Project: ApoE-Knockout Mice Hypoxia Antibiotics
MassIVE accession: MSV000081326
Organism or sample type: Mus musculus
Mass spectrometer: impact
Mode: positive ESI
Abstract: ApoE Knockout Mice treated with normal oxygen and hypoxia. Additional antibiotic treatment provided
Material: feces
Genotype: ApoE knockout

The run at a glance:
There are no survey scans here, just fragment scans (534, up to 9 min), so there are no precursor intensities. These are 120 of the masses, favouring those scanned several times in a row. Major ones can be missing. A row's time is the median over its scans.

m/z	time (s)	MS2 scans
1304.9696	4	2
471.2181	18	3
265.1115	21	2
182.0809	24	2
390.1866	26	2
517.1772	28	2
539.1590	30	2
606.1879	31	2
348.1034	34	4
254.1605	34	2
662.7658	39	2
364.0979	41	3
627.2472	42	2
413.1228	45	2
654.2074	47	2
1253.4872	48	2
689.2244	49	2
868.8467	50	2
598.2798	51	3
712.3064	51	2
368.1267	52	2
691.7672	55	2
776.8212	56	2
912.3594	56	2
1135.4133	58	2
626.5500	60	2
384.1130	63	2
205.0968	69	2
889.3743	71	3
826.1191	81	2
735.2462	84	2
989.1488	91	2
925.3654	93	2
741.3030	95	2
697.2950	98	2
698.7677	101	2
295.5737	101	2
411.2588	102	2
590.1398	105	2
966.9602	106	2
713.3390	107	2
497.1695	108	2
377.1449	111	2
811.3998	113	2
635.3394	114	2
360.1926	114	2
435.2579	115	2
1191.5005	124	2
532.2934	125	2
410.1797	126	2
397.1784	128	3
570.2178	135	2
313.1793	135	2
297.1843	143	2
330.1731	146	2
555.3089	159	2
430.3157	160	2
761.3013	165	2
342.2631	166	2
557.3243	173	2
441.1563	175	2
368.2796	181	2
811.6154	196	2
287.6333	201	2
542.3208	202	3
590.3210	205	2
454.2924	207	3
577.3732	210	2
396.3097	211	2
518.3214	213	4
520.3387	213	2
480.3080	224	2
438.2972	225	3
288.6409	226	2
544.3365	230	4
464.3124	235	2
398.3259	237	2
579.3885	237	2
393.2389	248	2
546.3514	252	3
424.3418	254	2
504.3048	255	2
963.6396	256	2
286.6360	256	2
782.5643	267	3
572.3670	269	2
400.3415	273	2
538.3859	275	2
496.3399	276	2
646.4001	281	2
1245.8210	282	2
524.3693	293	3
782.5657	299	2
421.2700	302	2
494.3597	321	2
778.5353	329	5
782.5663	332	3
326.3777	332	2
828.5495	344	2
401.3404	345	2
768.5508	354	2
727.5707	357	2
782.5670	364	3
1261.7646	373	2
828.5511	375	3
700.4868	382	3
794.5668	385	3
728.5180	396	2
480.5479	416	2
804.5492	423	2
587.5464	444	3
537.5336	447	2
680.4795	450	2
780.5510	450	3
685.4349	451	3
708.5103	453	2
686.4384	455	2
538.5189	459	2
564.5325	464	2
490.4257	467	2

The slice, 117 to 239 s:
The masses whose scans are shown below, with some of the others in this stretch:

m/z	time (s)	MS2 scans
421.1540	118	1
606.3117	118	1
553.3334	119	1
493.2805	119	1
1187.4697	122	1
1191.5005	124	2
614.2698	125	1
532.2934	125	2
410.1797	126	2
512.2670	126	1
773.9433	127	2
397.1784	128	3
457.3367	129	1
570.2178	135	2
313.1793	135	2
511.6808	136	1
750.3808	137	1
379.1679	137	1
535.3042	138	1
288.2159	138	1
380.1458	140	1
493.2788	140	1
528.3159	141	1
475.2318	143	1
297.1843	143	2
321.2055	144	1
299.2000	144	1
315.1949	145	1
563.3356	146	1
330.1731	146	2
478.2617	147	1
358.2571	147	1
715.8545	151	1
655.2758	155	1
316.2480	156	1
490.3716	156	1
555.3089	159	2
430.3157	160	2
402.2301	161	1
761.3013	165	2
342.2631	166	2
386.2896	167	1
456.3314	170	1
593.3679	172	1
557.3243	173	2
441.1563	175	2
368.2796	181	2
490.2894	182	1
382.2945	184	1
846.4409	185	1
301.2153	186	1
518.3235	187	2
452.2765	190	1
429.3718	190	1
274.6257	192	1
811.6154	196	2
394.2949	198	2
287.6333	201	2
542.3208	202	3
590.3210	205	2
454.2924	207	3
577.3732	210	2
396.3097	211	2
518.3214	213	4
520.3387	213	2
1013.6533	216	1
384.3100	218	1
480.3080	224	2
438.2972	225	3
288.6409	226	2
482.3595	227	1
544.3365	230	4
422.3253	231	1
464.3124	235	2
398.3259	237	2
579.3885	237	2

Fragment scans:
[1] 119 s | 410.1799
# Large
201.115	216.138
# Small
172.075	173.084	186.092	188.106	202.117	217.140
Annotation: Ion formula probably C20H28NO8+. A better scan would help confirm this.
Annotated peaks:
- 216.138: C14H18NO+
- 201.115: C13H15NO+•
- 188.106: C12H14NO+
- 186.092: C12H12NO+
- 172.075: C11H10NO+

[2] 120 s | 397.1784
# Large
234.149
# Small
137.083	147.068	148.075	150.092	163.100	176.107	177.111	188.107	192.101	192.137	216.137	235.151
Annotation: Ion formula probably C19H29N2O5S+.
Annotated peaks:
- 234.149: C14H20NO2+
- 192.137: C12H18NO+
- 192.101: C11H14NO2+
- 188.107: C12H14NO+
- 176.107: C11H14NO+
- 150.092: C9H12NO+
- 148.075: C9H10NO+

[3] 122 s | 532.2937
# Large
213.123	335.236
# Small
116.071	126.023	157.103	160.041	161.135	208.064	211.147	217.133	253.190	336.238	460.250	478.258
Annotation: Ion formula C26H46NO8S+; adduct and structure open. A better scan would help confirm this.

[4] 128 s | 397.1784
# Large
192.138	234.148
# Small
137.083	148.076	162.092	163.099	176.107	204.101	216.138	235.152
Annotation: Ion formula probably C19H29N2O5S+.
Annotated peaks:
- 234.148: C14H20NO2+
- 216.138: C14H18NO+
- 204.101: C12H14NO2+
- 192.138: C12H18NO+
- 176.107: C11H14NO+
- 162.092: C10H12NO+
- 148.076: C9H10NO+

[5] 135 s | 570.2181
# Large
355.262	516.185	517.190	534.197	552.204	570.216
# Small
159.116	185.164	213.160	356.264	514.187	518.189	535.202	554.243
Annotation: Neutral losses: 2 H2O to 534.197, 3 H2O to 516.185.

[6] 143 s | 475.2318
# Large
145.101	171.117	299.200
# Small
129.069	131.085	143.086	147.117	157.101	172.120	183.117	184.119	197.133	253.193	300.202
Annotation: Likely formula C26H34O8 ([M+H]+, ion C26H35O8+).
Annotated peaks:
- 299.200: C20H27O2+
- 183.117: C14H15+
- 171.117: C13H15+
- 157.101: C12H13+
- 147.117: C11H15+
- 145.101: C11H13+
- 143.086: C11H11+
- 131.085: C10H11+

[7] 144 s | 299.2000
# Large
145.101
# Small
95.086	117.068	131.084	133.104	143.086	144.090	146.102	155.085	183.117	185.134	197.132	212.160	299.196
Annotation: Ion formula C20H27O2+; adduct and structure open.
Annotated peaks:
- 197.132: C15H17+
- 183.117: C14H15+
- 155.085: C12H11+
- 145.101: C11H13+
- 143.086: C11H11+
- 95.086: C7H11+

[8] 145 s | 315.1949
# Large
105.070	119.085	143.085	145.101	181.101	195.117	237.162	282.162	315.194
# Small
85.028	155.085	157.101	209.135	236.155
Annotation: Ion formula C20H27O3+; adduct and structure open.
Annotated peaks:
- 315.194: C20H27O3+ (precursor)
- 237.162: C18H21+ loss of C2H6O3
- 236.155: C18H20+•
- 195.117: C15H15+
- 181.101: C14H13+
- 157.101: C12H13+
- 155.085: C12H11+
- 145.101: C11H13+
- 143.085: C11H11+
- 119.085: C9H11+
- 105.070: C8H9+
- 85.028: C4H5O2+

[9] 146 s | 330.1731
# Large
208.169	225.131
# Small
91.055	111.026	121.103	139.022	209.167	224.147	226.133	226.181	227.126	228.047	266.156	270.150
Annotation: Ion formula probably C16H28NO4S+. A better scan would help confirm this.
Annotated peaks:
- 266.156: C15H24NOS+ loss of CH2O2 + H2O
- 225.131: C13H21OS+
- 224.147: C13H22NS+
- 208.169: C13H22NO+
- 139.022: C7H7OS+
- 111.026: C6H7S+
- 91.055: C7H7+

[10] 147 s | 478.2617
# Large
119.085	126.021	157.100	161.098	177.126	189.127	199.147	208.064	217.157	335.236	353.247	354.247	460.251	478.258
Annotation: Likely formula C26H39NO5S ([M+H]+, ion C26H40NO5S+). Likely class: Steroids and steroid derivatives.
Annotated peaks:
- 478.258: C26H40NO5S+ (precursor)
- 460.251: C26H38NO4S+ loss of H2O
- 353.247: C24H33O2+
- 335.236: C24H31O+
- 208.064: C7H14NO4S+
- 199.147: C15H19+
- 189.127: C13H17O+
- 177.126: C12H17O+
- 157.100: C12H13+
- 126.021: C2H8NO3S+
- 119.085: C9H11+
Ranked candidates:
- CC(CCC(=O)NCCS(=O)(=O)O)C1CCC2C3C=CC4=CC(=O)CCC4(C)C3CCC12C as [M+H]+ (in silico) (17%)
- CC(CCC(=O)NCCS(=O)(=O)O)C1CCC2C3C(O)CC4=CC(=O)CCC4(C)C3CCC12C as [M+H-H2O]+ (6%)
- something else (77%)

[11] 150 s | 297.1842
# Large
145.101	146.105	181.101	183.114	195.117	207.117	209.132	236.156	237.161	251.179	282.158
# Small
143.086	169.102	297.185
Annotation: Ion formula C20H25O2+; adduct and structure open.
Annotated peaks:
- 297.185: C20H25O2+ (precursor)
- 251.179: C19H23+ loss of CH2O2
- 236.156: C18H20+•
- 209.132: C16H17+ loss of C4H8O2
- 207.117: C16H15+ loss of C4H10O2
- 195.117: C15H15+
- 181.101: C14H13+
- 169.102: C13H13+
- 145.101: C11H13+
Ranked candidates:
- 15-Hydroxy-6-en-dehydroabietic acid, CC(C)(O)c1ccc2c(c1)C=CC1C(C)(C(=O)O)CCCC21C as [M+H-H2O]+ (7%)
- C=C(C)c1ccc2c(c1)C=CC1C(C)(C(=O)O)CCCC21C as [M+H]+ (5%)
- something else (88%)

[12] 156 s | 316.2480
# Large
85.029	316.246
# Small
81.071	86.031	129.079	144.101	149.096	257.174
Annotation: acylcarnitine; CAR 10:0; C17H33NO4; [M+H]+. The spectrum gives chain length, not branching or attachment site.
Annotated peaks:
- 316.246: C17H34NO4+ (precursor)
- 257.174: C14H25O4+ loss of C3H9N
- 149.096: C10H13O+
- 144.101: C7H14NO2+
- 85.029: C4H5O2+

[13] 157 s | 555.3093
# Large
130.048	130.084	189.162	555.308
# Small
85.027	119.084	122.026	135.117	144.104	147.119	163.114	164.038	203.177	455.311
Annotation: Ion formula probably C28H47N2O7S+. A better scan would help confirm this.

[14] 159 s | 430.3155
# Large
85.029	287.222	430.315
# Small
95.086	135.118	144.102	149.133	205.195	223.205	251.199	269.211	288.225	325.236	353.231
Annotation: Fragments are those of a acylcarnitine. Mass fits CAR 16:1;O2, C23H43NO6, as [M+H]+. The places of the oxygens and of any double bond are not determined.
Annotated peaks:
- 430.315: C23H44NO6+ (precursor)
- 353.231: C20H33O5+
- 325.236: C19H33O4+
- 287.222: C16H31O4+
- 269.211: C16H29O3+
- 223.205: C15H27O+
- 205.195: C15H25+
- 149.133: C11H17+
- 144.102: C7H14NO2+
- 95.086: C7H11+
- 85.029: C4H5O2+

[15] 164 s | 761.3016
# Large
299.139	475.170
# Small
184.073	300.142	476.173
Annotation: [M+H]+ of C39H44N4O12; a weak lead is Bilirubin glucuronide, C=CC1=C(C)C(=Cc2[nH]c(Cc3[nH]c(C=C4NC(=O)C(C)=C4C=C)c(C)c3CCC(=O)O)c(CCC(=O)OC3OC(C(=O)O)C(O)C(O)C3O)c2C)NC1=O or something close to it.
Annotated peaks:
- 475.170: C23H27N2O9+
- 299.139: C17H19N2O3+
Ranked candidates for C39H44N4O12 [M+H]+:
- Bilirubin glucuronide, C=CC1=C(C)C(=Cc2[nH]c(Cc3[nH]c(C=C4NC(=O)C(C)=C4C=C)c(C)c3CCC(=O)O)c(CCC(=O)OC3OC(C(=O)O)C(O)C(O)C3O)c2C)NC1=O (23%)
- mono(glucosyluronic acid)bilirubin, C=CC1=C(C)C(=Cc2[nH]c(Cc3[nH]c(C=C4NC(=O)C(C)=C4C=C)c(C)c3CCC(=O)OC3OC(C(=O)O)C(O)C(O)C3O)c(CCC(=O)O)c2C)NC1=O (21%)
- C=CC1=C(C)C(=Cc2[nH]c(Cc3[nH]c(C=C4NC(=O)C(C)=C4C=C)c(C)c3CCC(=O)O)c(CCC(=O)OC3C(O)C(O)OC(C(=O)O)C3O)c2C)NC1=O (3%)
- C=CC1=C(C)C(=Cc2[nH]c(Cc3[nH]c(C=C4NC(=O)C(C)=C4C=C)c(C)c3CCC(=O)O)c(CCC(=O)OC3C(O)OC(C(=O)O)C(O)C3O)c2C)NC1=O (3%)
- something else (50%)

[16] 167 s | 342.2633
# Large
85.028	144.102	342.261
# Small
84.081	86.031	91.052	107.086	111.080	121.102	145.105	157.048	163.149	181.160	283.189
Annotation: Level 3: CAR 12:1 | C19H35NO4 | [M+H]+.
Annotated peaks:
- 342.261: C19H36NO4+ (precursor)
- 283.189: C16H27O4+ loss of C3H9N
- 163.149: C12H19+
- 144.102: C7H14NO2+
- 121.102: C9H13+
- 111.080: C7H11O+
- 107.086: C8H11+
- 85.028: C4H5O2+
- 84.081: C5H10N+

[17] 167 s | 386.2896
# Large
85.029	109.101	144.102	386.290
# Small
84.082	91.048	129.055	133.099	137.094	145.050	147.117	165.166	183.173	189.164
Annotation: CAR 14:1;O, C21H39NO5, [M+H]+; acylcarnitine by its class-specific fragments.
Annotated peaks:
- 386.290: C21H40NO5+ (precursor)
- 189.164: C14H21+
- 147.117: C11H15+
- 145.050: C6H9O4+
- 144.102: C7H14NO2+
- 129.055: C6H9O3+
- 109.101: C8H13+
- 85.029: C4H5O2+

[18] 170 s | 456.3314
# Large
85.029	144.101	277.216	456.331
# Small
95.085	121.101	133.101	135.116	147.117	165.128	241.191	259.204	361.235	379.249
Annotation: Fragments are those of a acylcarnitine. Mass fits CAR 18:2;O2, C25H45NO6, as [M+H]+. The places of the oxygens and of any double bond are not determined.
Annotated peaks:
- 456.331: C25H46NO6+ (precursor)
- 379.249: C22H35O5+
- 361.235: C22H33O4+
- 277.216: C18H29O2+
- 165.128: C11H17O+
- 147.117: C11H15+
- 144.101: C7H14NO2+
- 135.116: C10H15+
- 133.101: C10H13+
- 121.101: C9H13+
- 95.085: C7H11+
- 85.029: C4H5O2+

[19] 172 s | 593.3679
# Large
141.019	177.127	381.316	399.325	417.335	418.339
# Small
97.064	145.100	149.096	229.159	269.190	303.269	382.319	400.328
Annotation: Likely formula C33H52O9 ([M+H]+, ion C33H53O9+).
Annotated peaks:
- 417.335: C27H45O3+
- 399.325: C27H43O2+
- 381.316: C27H41O+
- 303.269: C21H35O+
- 269.190: C19H25O+
- 177.127: C12H17O+
- 149.096: C10H13O+
- 141.019: C6H5O4+
- 97.064: C6H9O+

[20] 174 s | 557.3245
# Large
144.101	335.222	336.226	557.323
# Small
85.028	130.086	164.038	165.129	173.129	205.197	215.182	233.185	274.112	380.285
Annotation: Low-mass fragments fit 130.086 C6H12NO2+, 85.028 C4H5O2+.

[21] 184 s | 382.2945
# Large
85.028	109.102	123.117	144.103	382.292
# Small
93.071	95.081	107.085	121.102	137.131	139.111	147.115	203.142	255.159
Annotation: Ion formula C22H40NO4+; adduct and structure open.
Annotated peaks:
- 382.292: C22H40NO4+ (precursor)
- 255.159: C14H23O4+
- 203.142: C14H19O+
- 139.111: C9H15O+
- 123.117: C9H15+
- 121.102: C9H13+
- 109.102: C8H13+
- 107.085: C8H11+
- 85.028: C4H5O2+

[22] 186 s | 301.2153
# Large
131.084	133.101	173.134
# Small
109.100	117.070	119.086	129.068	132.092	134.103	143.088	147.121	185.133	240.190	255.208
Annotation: Ion formula C20H29O2+; adduct and structure open. Likely class: Prenol lipids.
Annotated peaks:
- 133.101: C10H13+
- 131.084: C10H11+
- 119.086: C9H11+
- 117.070: C9H9+
- 109.100: C8H13+

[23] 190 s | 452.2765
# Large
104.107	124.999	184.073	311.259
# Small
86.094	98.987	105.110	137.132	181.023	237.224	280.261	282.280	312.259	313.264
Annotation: Ion formula C21H43NO7P+; adduct and structure open. Likely class: Glycerophospholipids.
Annotated peaks:
- 282.280: C18H36NO+
- 184.073: C5H15NO4P+
- 137.132: C10H17+
- 124.999: C2H6O4P+
- 104.107: C5H14NO+

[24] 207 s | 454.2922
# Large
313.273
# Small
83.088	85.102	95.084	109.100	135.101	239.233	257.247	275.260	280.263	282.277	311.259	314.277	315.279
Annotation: Fragments are those of a lysophosphatidylethanolamine. Mass fits LPE 16:0, C21H44NO7P, as [M+H]+.
Annotated peaks:
- 313.273: C19H37O3+
- 311.259: C19H35O3+
- 280.263: C18H34NO+
- 257.247: C16H33O2+
- 135.101: C6H15O3+
- 109.100: C8H13+

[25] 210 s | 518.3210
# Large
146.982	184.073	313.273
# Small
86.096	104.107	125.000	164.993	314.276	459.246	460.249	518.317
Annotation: Ion formula C24H50NNaO7P+; adduct and structure open. Likely class: Glycerophospholipids.
Annotated peaks:
- 518.317: C24H50NNaO7P+ (precursor)
- 459.246: C21H41NaO7P+ loss of C3H9N
- 313.273: C19H37O3+
- 164.993: C2H7NaO5P+
- 146.982: C2H5NaO4P+
- 104.107: C5H14NO+
- 86.096: C5H12N+

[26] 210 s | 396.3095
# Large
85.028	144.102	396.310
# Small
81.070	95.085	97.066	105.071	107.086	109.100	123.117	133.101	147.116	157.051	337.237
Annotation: Fragments are those of a acylcarnitine. Mass fits CAR 16:2, C23H41NO4, as [M+H]+.
Annotated peaks:
- 396.310: C23H42NO4+ (precursor)
- 337.237: C20H33O4+ loss of C3H9N
- 147.116: C11H15+
- 144.102: C7H14NO2+
- 133.101: C10H13+
- 123.117: C9H15+
- 109.100: C8H13+
- 107.086: C8H11+
- 95.085: C7H11+
- 85.028: C4H5O2+
- 81.070: C6H9+

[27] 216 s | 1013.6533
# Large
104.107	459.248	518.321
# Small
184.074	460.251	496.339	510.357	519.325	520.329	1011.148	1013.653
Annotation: Ion formula C48H100N2NaO14P2+; adduct and structure open. Likely class: Glycerophospholipids.
Annotated peaks:
- 104.107: C5H14NO+

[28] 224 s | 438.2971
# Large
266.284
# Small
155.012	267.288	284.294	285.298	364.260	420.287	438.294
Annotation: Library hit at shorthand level: LPE O-16:1 | C21H44NO6P | [M+H]+.
Annotated peaks:
- 438.294: C21H45NO6P+ (precursor)
- 420.287: C21H43NO5P+ loss of H2O
- 364.260: C18H39NO4P+ loss of C3H6O2
- 284.294: C18H38NO+
- 266.284: C18H36N+

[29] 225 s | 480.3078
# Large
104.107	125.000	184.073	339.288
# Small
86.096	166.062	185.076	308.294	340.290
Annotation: Ion formula C23H47NO7P+; adduct and structure open. Likely class: Glycerophospholipids.
Annotated peaks:
- 339.288: C21H39O3+
- 308.294: C20H38NO+
- 184.073: C5H15NO4P+
- 166.062: C5H13NO3P+
- 125.000: C2H6O4P+
- 104.107: C5H14NO+
- 86.096: C5H12N+

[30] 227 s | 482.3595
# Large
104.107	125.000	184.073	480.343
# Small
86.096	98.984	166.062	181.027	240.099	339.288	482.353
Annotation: [M+H]+ of C24H52NO6P. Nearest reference: LPC O-16:0; the fit is partial. The spectrum gives chain length, not branching or attachment site.
Annotated peaks:
- 184.073: C5H15NO4P+
- 166.062: C5H13NO3P+
- 125.000: C2H6O4P+
- 104.107: C5H14NO+
- 98.984: H4O4P+
- 86.096: C5H12N+

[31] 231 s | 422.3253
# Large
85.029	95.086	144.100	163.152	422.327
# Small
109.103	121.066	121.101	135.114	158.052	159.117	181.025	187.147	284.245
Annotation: Level 3: CAR 18:3 | C25H43NO4 | [M+H]+.
Annotated peaks:
- 422.327: C25H44NO4+ (precursor)
- 187.147: C14H19+
- 159.117: C12H15+
- 121.101: C9H13+
- 95.086: C7H11+
- 85.029: C4H5O2+

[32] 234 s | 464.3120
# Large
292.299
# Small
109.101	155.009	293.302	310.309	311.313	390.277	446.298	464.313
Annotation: Likely formula C23H46NO6P ([M+H]+, ion C23H47NO6P+). Likely class: Glycerophospholipids.
Annotated peaks:
- 464.313: C23H47NO6P+ (precursor)
- 390.277: C20H41NO4P+ loss of C3H6O2
- 310.309: C20H40NO+
- 292.299: C20H38N+
- 155.009: C3H8O5P+
- 109.101: C8H13+
Ranked candidates for C23H46NO6P [M+H]+:
- CCCCCC=CCC=CCCCCCCCCNCCOP(=O)(O)OCC(O)CO (in silico) (14%)
- something else (86%)

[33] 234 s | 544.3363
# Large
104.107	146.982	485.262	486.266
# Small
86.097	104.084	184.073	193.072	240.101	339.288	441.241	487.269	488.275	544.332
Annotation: Likely formula C26H52NO7P ([M+Na]+, ion C26H52NNaO7P+). Likely class: Glycerophospholipids.
Annotated peaks:
- 544.332: C26H52NNaO7P+ (precursor)
- 488.275: C22H44NNaO7P+ loss of C4H8
- 485.262: C23H43NaO7P+ loss of C3H9N
- 146.982: C2H5NaO4P+
- 104.107: C5H14NO+
- 86.097: C5H12N+

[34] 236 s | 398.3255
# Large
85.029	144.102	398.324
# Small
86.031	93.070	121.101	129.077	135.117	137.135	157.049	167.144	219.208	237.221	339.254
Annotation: Lipid: CAR 16:1 (C23H43NO4, [M+H]+). The chain is known only by its carbons and double bonds.
Annotated peaks:
- 398.324: C23H44NO4+ (precursor)
- 339.254: C20H35O4+ loss of C3H9N
- 237.221: C16H29O+
- 167.144: C11H19O+
- 157.049: C7H9O4+
- 144.102: C7H14NO2+
- 135.117: C10H15+
- 121.101: C9H13+
- 93.070: C7H9+
- 85.029: C4H5O2+

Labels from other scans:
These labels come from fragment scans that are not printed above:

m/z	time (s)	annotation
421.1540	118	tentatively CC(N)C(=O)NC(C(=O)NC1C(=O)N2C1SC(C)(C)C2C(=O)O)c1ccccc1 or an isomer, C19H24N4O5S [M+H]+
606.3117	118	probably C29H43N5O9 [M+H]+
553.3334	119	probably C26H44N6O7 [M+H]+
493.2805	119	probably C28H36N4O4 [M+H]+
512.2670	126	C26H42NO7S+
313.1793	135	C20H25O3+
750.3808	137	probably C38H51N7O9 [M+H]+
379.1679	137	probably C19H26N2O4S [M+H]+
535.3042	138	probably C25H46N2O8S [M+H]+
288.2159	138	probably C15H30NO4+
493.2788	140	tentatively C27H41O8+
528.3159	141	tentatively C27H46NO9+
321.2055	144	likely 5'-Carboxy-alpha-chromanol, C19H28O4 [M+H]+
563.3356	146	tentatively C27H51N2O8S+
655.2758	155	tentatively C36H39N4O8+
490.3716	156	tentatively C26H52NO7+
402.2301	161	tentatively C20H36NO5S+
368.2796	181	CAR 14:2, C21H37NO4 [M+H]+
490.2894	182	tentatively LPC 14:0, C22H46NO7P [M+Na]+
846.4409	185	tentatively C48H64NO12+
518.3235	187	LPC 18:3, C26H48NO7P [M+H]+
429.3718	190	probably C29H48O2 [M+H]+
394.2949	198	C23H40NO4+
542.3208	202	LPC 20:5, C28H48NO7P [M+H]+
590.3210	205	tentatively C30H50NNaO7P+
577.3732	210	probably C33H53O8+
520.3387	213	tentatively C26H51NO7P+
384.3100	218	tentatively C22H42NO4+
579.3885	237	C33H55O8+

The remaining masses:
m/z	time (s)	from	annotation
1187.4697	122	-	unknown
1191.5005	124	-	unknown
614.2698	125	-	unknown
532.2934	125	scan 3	probably C26H46NO8S+
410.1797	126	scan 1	tentatively C20H28NO8+
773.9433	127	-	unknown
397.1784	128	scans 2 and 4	tentatively C19H29N2O5S+
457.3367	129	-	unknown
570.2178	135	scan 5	unknown
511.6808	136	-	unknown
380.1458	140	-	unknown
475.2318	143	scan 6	probably C26H34O8 [M+H]+
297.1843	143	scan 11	C20H25O2+
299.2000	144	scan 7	C20H27O2+
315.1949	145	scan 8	C20H27O3+
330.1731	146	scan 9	tentatively C16H28NO4S+
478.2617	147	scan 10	probably C26H39NO5S [M+H]+
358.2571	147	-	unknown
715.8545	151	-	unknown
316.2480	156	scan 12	CAR 10:0, C17H33NO4 [M+H]+
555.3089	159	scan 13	tentatively C28H47N2O7S+
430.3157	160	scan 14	CAR 16:1;O2, C23H43NO6 [M+H]+
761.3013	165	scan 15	tentatively Bilirubin glucuronide or an isomer, C39H44N4O12 [M+H]+
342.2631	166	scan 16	CAR 12:1, C19H35NO4 [M+H]+
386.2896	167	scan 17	CAR 14:1;O, C21H39NO5 [M+H]+
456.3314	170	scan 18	CAR 18:2;O2, C25H45NO6 [M+H]+
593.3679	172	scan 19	probably C33H52O9 [M+H]+
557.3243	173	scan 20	unknown
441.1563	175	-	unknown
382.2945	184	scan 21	C22H40NO4+
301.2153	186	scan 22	C20H29O2+
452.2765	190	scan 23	C21H43NO7P+
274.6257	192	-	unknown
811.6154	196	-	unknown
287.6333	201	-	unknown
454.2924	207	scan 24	LPE 16:0, C21H44NO7P [M+H]+
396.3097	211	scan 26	CAR 16:2, C23H41NO4 [M+H]+
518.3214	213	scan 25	C24H50NNaO7P+
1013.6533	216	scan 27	C48H100N2NaO14P2+
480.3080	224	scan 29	C23H47NO7P+
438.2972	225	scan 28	putatively LPE O-16:1, C21H44NO6P [M+H]+
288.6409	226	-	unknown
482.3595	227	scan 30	tentatively LPC O-16:0 or an isomer, C24H52NO6P [M+H]+
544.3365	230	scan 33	probably C26H52NO7P [M+Na]+
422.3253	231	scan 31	CAR 18:3, C25H43NO4 [M+H]+
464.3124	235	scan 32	probably C23H46NO6P [M+H]+
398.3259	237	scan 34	CAR 16:1, C23H43NO4 [M+H]+